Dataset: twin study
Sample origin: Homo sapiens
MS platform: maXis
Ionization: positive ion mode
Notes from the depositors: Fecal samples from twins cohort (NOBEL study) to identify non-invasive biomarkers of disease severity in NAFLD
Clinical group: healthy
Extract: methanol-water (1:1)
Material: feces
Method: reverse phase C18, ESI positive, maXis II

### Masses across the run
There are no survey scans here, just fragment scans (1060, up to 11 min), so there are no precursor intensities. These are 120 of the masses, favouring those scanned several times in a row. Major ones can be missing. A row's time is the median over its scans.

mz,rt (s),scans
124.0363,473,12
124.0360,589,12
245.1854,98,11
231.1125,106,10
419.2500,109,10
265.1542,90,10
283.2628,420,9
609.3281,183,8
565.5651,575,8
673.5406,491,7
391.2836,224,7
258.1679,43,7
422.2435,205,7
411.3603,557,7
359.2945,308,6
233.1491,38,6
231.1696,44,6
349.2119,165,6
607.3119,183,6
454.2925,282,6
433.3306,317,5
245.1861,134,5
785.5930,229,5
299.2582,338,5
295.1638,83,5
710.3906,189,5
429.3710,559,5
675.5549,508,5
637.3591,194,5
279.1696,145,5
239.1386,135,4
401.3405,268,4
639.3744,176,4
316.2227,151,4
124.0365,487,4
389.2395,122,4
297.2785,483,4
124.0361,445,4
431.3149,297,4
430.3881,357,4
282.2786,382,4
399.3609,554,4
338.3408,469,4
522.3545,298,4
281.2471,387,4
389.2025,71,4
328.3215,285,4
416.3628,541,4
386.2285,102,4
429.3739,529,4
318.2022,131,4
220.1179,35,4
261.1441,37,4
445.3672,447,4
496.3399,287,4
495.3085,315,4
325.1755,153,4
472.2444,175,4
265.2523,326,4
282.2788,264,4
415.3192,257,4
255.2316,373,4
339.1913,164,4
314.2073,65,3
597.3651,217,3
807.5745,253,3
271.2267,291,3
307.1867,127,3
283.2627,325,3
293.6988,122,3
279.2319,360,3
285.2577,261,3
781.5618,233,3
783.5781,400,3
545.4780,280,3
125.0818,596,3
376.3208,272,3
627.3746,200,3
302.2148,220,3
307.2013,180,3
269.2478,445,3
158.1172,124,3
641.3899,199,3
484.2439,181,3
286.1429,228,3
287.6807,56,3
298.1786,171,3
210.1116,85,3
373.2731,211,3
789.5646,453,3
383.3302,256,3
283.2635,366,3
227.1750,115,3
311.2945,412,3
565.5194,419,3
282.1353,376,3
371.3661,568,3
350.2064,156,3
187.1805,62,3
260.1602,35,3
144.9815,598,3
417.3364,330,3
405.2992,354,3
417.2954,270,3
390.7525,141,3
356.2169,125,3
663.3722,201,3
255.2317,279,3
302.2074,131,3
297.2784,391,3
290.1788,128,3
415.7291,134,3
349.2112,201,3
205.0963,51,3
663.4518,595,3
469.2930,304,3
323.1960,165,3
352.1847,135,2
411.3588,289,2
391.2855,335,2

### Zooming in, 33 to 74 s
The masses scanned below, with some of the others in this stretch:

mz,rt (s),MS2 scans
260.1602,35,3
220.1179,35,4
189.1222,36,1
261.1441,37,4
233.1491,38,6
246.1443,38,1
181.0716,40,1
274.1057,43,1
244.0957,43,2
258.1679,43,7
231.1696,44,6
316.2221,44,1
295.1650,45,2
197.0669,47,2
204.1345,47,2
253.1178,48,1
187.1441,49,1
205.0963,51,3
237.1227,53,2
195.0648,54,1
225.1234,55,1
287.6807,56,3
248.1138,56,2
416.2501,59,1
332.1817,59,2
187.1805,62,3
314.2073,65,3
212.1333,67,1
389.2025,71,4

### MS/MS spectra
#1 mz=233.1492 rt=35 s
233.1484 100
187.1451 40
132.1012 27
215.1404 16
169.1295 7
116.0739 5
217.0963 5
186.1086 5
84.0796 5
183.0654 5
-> Ion C10H21N2O4+, likely [M+H]+ of C10H20N2O4; structure open.

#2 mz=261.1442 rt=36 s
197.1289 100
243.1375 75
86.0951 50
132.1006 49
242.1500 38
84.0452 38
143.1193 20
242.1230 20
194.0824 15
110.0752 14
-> Ion C11H21N2O5+, likely [M+H]+ of C11H20N2O5; structure open.

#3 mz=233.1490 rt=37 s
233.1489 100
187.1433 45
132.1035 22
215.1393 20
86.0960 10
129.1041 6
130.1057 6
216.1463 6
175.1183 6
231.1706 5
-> Ion C10H21N2O4+, likely [M+H]+ of C10H20N2O4; structure open. Confidence 0.88. Class: Carboxylic acids and derivatives.
Assigned peaks: 233.1489 = C10H21N2O4+ precursor; 215.1393 = C10H19N2O3+; 187.1433 = C9H19N2O2+; 86.0960 = C5H12N+

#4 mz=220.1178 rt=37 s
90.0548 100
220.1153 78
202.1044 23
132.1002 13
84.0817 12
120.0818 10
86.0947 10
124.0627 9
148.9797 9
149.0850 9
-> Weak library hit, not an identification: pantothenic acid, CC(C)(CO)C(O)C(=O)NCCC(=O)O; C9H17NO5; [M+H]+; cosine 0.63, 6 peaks. Candidate ion formulas, none certain: C9H18NO5+ 0.16. Fragments with one fitting formula: 90.0548 C3H8NO2+.

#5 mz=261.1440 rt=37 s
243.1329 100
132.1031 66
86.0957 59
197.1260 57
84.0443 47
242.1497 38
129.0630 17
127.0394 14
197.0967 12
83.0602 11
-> Ion C11H21N2O5+, likely [M+H]+ of C11H20N2O5; structure open. Confidence 0.87. Class: Carboxylic acids and derivatives. This scan alone may not settle the call.
Possible structures for C11H20N2O5 [M+H]+ (probability): gamma-Glutamylleucine, CC(C)CC(NC(=O)CCC(N)C(=O)O)C(=O)O, p=0.27; Glu-Leu, CC(C)CC(NC(=O)C(N)CCC(=O)O)C(=O)O, p=0.07; gamma-Glu-Ile, CCC(C)C(NC(=O)CCC(N)C(=O)O)C(=O)O, p=0.05; other, p=0.61
Assigned peaks: 243.1329 = C11H19N2O4+; 127.0394 = C6H7O3+; 86.0957 = C5H12N+; 84.0443 = C4H6NO+; 83.0602 = C4H7N2+

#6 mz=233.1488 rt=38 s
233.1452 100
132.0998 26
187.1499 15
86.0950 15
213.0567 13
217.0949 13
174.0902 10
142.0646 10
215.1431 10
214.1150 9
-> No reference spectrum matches. No confident formula. Fragments with one fitting formula: 86.0950 C5H12N+. Possible markers: 86.0950 (leucine or isoleucine immonium).

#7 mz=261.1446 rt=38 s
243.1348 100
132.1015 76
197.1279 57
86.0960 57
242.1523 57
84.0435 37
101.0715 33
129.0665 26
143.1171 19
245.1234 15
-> Ion C11H21N2O5+, likely [M+H]+ of C11H20N2O5; structure open. Confidence 0.91. Class: Carboxylic acids and derivatives.
Possible structures for C11H20N2O5 [M+H]+ (probability): Glu-Leu, CC(C)CC(NC(=O)C(N)CCC(=O)O)C(=O)O, p=0.16; glutamylisoleucine, CCC(C)C(NC(=O)C(N)CCC(=O)O)C(=O)O, p=0.14; gamma-Glutamylleucine, CC(C)CC(NC(=O)CCC(N)C(=O)O)C(=O)O, p=0.05; other, p=0.65
Assigned peaks: 197.1279 = C10H17N2O2+; 143.1171 = C7H15N2O+; 132.1015 = C6H14NO2+; 101.0715 = C4H9N2O+; 86.0960 = C5H12N+; 84.0435 = C4H6NO+

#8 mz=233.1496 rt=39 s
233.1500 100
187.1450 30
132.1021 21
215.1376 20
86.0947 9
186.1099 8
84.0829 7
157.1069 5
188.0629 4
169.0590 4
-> Ion C10H21N2O4+, likely [M+H]+ of C10H20N2O4; structure open.

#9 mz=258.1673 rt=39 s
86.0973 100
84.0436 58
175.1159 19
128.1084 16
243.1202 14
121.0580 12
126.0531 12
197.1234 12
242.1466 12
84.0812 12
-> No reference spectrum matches. No confident formula. Fragments with one fitting formula: 84.0436 C4H6NO+. Possible markers: 84.0436 (glutamate or glutamine fragment).

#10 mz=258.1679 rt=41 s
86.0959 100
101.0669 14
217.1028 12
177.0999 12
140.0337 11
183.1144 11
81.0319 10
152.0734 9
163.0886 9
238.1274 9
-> Best ion formula, uncertain: C13H24NO4+. This scan alone may not settle the call. Confidence 0.81.
Assigned peaks: 140.0337 = C6H6NO3+; 86.0959 = C5H12N+

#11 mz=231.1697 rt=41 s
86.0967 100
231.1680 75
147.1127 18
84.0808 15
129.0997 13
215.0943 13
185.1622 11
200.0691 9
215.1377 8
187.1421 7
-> Ion C11H23N2O3+, likely [M+H]+ of C11H22N2O3; structure open. Confidence 0.82. Class: Carboxylic acids and derivatives. This scan alone may not settle the call.
Assigned peaks: 231.1680 = C11H23N2O3+ precursor; 215.1377 = C10H19N2O3+; 187.1421 = C9H19N2O2+; 147.1127 = C6H15N2O2+; 86.0967 = C5H12N+; 84.0808 = C5H10N+

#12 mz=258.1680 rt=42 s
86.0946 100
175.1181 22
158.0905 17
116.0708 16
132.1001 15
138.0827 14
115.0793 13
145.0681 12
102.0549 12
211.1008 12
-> Best ion formula, uncertain: C13H24NO4+. This scan alone may not settle the call. Much of the strong signal is not assigned to this ion.

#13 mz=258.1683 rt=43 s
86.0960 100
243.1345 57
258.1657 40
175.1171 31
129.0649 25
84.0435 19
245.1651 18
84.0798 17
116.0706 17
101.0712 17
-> Best ion formula, uncertain: C13H24NO4+. This scan alone may not settle the call.

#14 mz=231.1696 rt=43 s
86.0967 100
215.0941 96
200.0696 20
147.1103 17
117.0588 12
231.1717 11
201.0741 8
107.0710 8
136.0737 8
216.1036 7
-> Best ion formula, uncertain: C11H23N2O3+.

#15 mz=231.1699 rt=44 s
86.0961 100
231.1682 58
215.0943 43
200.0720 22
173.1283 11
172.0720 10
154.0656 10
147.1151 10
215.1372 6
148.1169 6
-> Ion C11H23N2O3+, likely [M+H]+ of C11H22N2O3; structure open. Confidence 0.88. Class: Carboxylic acids and derivatives.
Assigned peaks: 231.1682 = C11H23N2O3+ precursor; 215.1372 = C10H19N2O3+; 173.1283 = C8H17N2O2+; 86.0961 = C5H12N+

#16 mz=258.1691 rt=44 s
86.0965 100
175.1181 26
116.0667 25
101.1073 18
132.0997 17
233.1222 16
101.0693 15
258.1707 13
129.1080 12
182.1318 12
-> Composition C13H24NO4+; not identified further.

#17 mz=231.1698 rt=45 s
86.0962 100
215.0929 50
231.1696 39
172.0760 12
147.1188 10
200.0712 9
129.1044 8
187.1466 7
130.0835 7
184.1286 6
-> Ion C11H23N2O3+, likely [M+H]+ of C11H22N2O3; structure open. Confidence 0.80. Class: Carboxylic acids and derivatives.
Assigned peaks: 231.1696 = C11H23N2O3+ precursor; 86.0962 = C5H12N+

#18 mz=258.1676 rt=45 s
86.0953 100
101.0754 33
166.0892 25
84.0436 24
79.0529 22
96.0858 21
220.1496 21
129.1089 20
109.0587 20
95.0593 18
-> Best ion formula, uncertain: C13H24NO4+. This scan alone may not settle the call. Much of the strong signal is not assigned to this ion.

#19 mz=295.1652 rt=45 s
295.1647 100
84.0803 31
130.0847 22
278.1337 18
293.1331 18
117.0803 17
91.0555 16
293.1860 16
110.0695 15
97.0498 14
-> Best ion formula, uncertain: C15H23N2O4+. This scan alone may not settle the call.

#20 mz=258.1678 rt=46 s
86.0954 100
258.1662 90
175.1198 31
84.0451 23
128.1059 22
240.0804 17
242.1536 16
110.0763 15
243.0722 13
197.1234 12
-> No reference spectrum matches. No confident formula. Fragments with one fitting formula: 86.0954 C5H12N+. Possible markers: 86.0954 (leucine or isoleucine immonium).

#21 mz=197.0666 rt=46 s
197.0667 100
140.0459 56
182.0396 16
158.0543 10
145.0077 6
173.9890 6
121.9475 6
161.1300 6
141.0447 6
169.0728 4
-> Composition C7H9N4O3+; not identified further.

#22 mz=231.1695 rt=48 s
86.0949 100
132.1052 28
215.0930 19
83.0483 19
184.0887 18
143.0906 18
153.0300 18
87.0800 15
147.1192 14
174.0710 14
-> Best ion formula, uncertain: C11H23N2O3+. Much of the strong signal is not assigned to this ion.

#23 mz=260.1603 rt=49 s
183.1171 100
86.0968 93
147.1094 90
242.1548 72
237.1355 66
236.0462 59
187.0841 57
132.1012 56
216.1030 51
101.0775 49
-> Best ion formula, uncertain: C11H22N3O4+. This scan alone may not settle the call.

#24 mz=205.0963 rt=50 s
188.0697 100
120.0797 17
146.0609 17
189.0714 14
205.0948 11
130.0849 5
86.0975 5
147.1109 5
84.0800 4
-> [M+H]+ of C11H12N2O2, probably Tryptophan, NC(Cc1c[nH]c2ccccc12)C(=O)O. Confidence 0.87. Class: Indoles and derivatives. This scan alone may not settle the call.
Possible structures for C11H12N2O2 [M+H]+ (probability): Tryptophan, NC(Cc1c[nH]c2ccccc12)C(=O)O, p=0.87; other, p=0.13
Assigned peaks: 205.0948 = C11H13N2O2+ precursor; 188.0697 = C11H10NO2+; 120.0797 = C8H10N+; 84.0800 = C5H10N+

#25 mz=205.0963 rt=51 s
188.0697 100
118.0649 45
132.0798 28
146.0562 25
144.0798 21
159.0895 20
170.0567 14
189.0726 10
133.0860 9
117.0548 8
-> [M+H]+ of C11H12N2O2, probably Tryptophan, NC(Cc1c[nH]c2ccccc12)C(=O)O. Confidence 0.89. Class: Indoles and derivatives.
Possible structures for C11H12N2O2 [M+H]+ (probability): Tryptophan, NC(Cc1c[nH]c2ccccc12)C(=O)O, p=0.89; other, p=0.11
Assigned peaks: 188.0697 = C11H10NO2+; 144.0798 = C10H10N+; 132.0798 = C9H10N+; 118.0649 = C8H8N+

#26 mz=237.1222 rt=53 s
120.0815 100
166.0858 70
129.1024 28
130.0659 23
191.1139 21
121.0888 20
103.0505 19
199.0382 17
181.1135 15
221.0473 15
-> Ion C12H17N2O3+, likely [M+H]+ of C12H16N2O3; structure open.

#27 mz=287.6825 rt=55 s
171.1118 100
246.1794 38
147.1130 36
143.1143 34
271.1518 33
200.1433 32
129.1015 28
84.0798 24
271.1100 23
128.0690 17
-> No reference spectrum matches. No confident formula. Fragments with one fitting formula: 84.0798 C5H10N+. Possible markers: 84.0798 (lysine or pipecolate immonium).

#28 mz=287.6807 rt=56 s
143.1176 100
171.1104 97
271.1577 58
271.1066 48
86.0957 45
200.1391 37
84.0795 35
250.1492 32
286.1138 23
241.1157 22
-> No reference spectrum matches. No confident formula. Fragments with one fitting formula: 86.0957 C5H12N+, 84.0795 C5H10N+. Possible markers: 86.0957 (leucine or isoleucine immonium), 84.0795 (lysine or pipecolate immonium).

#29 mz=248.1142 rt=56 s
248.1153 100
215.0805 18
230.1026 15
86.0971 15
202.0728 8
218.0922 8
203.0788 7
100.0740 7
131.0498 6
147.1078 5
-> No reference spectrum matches. No confident formula. Precursor loses H2O to 230.1026, C2H6O to 202.0728. Fragments with one fitting formula: 86.0971 C5H12N+. Possible markers: 86.0971 (leucine or isoleucine immonium).

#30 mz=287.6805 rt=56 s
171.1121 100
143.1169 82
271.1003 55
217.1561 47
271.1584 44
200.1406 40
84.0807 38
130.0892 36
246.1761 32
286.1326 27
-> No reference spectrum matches. No confident formula. Fragments with one fitting formula: 84.0807 C5H10N+. Possible markers: 84.0807 (lysine or pipecolate immonium).

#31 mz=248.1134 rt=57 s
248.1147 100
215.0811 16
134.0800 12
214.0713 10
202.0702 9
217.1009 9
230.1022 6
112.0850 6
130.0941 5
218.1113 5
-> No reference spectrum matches. No confident formula. Precursor loses H2O to 230.1022, C2H6O to 202.0702. Fragments with one fitting formula: 134.0800 C5H12NO3+.

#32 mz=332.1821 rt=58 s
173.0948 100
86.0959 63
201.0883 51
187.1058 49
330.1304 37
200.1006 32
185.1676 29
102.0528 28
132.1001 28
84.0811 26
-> Best ion formula, uncertain: C14H26N3O6+. This scan alone may not settle the call. Confidence 0.80.
Possible structures for C14H25N3O6 [M+H]+ (probability): Ala-Glu-Ile, CCC(C)C(NC(=O)C(CCC(=O)O)NC(=O)C(C)N)C(=O)O, p=0.10; Glu-Ala-Leu, CC(C)CC(NC(=O)C(C)NC(=O)C(N)CCC(=O)O)C(=O)O, p=0.09; Glu-Ala-Ile, CCC(C)C(NC(=O)C(C)NC(=O)C(N)CCC(=O)O)C(=O)O, p=0.05; Ile-Glu-Ala, CCC(C)C(N)C(=O)NC(CCC(=O)O)C(=O)NC(C)C(=O)O, p=0.05; other, p=0.71
Assigned peaks: 201.0883 = C11H11N3O+•; 187.1058 = C8H15N2O3+; 173.0948 = C12H13O+; 86.0959 = C5H12N+; 84.0811 = C5H10N+

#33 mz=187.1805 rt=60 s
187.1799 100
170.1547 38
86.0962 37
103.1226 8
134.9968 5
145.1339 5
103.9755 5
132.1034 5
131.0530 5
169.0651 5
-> Composition C10H23N2O+; not identified further. This scan alone may not settle the call.

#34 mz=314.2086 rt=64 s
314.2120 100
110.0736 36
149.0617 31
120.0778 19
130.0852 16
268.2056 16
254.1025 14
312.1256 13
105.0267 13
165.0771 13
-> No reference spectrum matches. No confident formula.

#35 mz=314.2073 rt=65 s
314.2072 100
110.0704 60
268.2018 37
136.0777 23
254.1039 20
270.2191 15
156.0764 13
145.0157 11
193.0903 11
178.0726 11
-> Best ion formula, uncertain: C15H28N3O4+. This scan alone may not settle the call.

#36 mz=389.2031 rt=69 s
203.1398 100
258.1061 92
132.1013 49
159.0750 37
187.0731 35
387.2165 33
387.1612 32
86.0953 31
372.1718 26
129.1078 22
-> Best ion formula, uncertain: C16H29N4O7+. Confidence 0.76.
Possible structures for C16H28N4O7 [M+H]+ (probability): CC(C)CC(NC(=O)C(C)NC(=O)C(C)NC(=O)C(N)CC(=O)O)C(=O)O (in silico), p=0.05; CC(C)CC(NC(=O)C(C)NC(=O)C(CCC(=O)O)NC(=O)CN)C(=O)O (in silico), p=0.04; CC(C)CC(NC(=O)C(C)NC(=O)C(CC(=O)O)NC(=O)C(C)N)C(=O)O (in silico), p=0.03; other, p=0.88
Assigned peaks: 258.1061 = C10H16N3O5+; 203.1398 = C12H17N3+•; 187.0731 = C10H9N3O+•; 159.0750 = C6H11N2O3+; 132.1013 = C6H14NO2+; 86.0953 = C5H12N+

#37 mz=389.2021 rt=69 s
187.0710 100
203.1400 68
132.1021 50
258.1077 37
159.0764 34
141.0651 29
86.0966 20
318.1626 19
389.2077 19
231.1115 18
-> Best ion formula, uncertain: C16H29N4O7+. Confidence 0.55.
Assigned peaks: 318.1626 = C13H24N3O6+; 258.1077 = C10H16N3O5+; 231.1115 = C13H15N2O2+; 203.1400 = C12H17N3+•; 187.0710 = C7H11N2O4+; 159.0764 = C6H11N2O3+; 141.0651 = C6H9N2O2+; 132.1021 = C6H14NO2+; 86.0966 = C5H12N+

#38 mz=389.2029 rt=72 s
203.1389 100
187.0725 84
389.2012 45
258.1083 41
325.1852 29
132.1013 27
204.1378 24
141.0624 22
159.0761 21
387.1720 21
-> Best ion formula, uncertain: C16H29N4O7+. This scan alone may not settle the call. Confidence 0.75.
Assigned peaks: 389.2012 = C16H29N4O7+ precursor; 325.1852 = C15H25N4O4+; 258.1083 = C10H16N3O5+; 204.1378 = C13H18NO+; 203.1389 = C9H19N2O3+; 187.0725 = C10H9N3O+•; 159.0761 = C6H11N2O3+; 132.1013 = C6H14NO2+

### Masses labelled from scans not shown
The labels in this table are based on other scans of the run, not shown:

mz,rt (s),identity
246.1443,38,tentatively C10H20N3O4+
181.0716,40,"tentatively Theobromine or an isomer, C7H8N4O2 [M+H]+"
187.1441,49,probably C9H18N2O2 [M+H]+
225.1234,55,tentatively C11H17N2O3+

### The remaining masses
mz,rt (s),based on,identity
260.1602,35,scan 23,tentatively C11H22N3O4+
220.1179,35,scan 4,unknown
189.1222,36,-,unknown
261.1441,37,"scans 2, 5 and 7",probably C11H20N2O5 [M+H]+
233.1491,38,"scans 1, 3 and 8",probably C10H20N2O4 [M+H]+
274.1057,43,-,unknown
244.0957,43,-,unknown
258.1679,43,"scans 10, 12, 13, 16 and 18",tentatively C13H24NO4+
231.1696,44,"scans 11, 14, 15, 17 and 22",probably C11H22N2O3 [M+H]+
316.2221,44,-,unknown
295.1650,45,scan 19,tentatively C15H23N2O4+
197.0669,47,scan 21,probably C7H9N4O3+
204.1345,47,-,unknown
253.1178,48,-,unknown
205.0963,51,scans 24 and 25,"likely Tryptophan, C11H12N2O2 [M+H]+"
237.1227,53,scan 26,probably C12H16N2O3 [M+H]+
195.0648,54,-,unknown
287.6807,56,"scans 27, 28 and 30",unknown
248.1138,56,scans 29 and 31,unknown
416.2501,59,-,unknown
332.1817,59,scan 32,tentatively C14H26N3O6+
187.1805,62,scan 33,probably C10H23N2O+
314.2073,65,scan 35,tentatively C15H28N3O4+
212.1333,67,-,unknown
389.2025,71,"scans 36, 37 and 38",tentatively C16H29N4O7+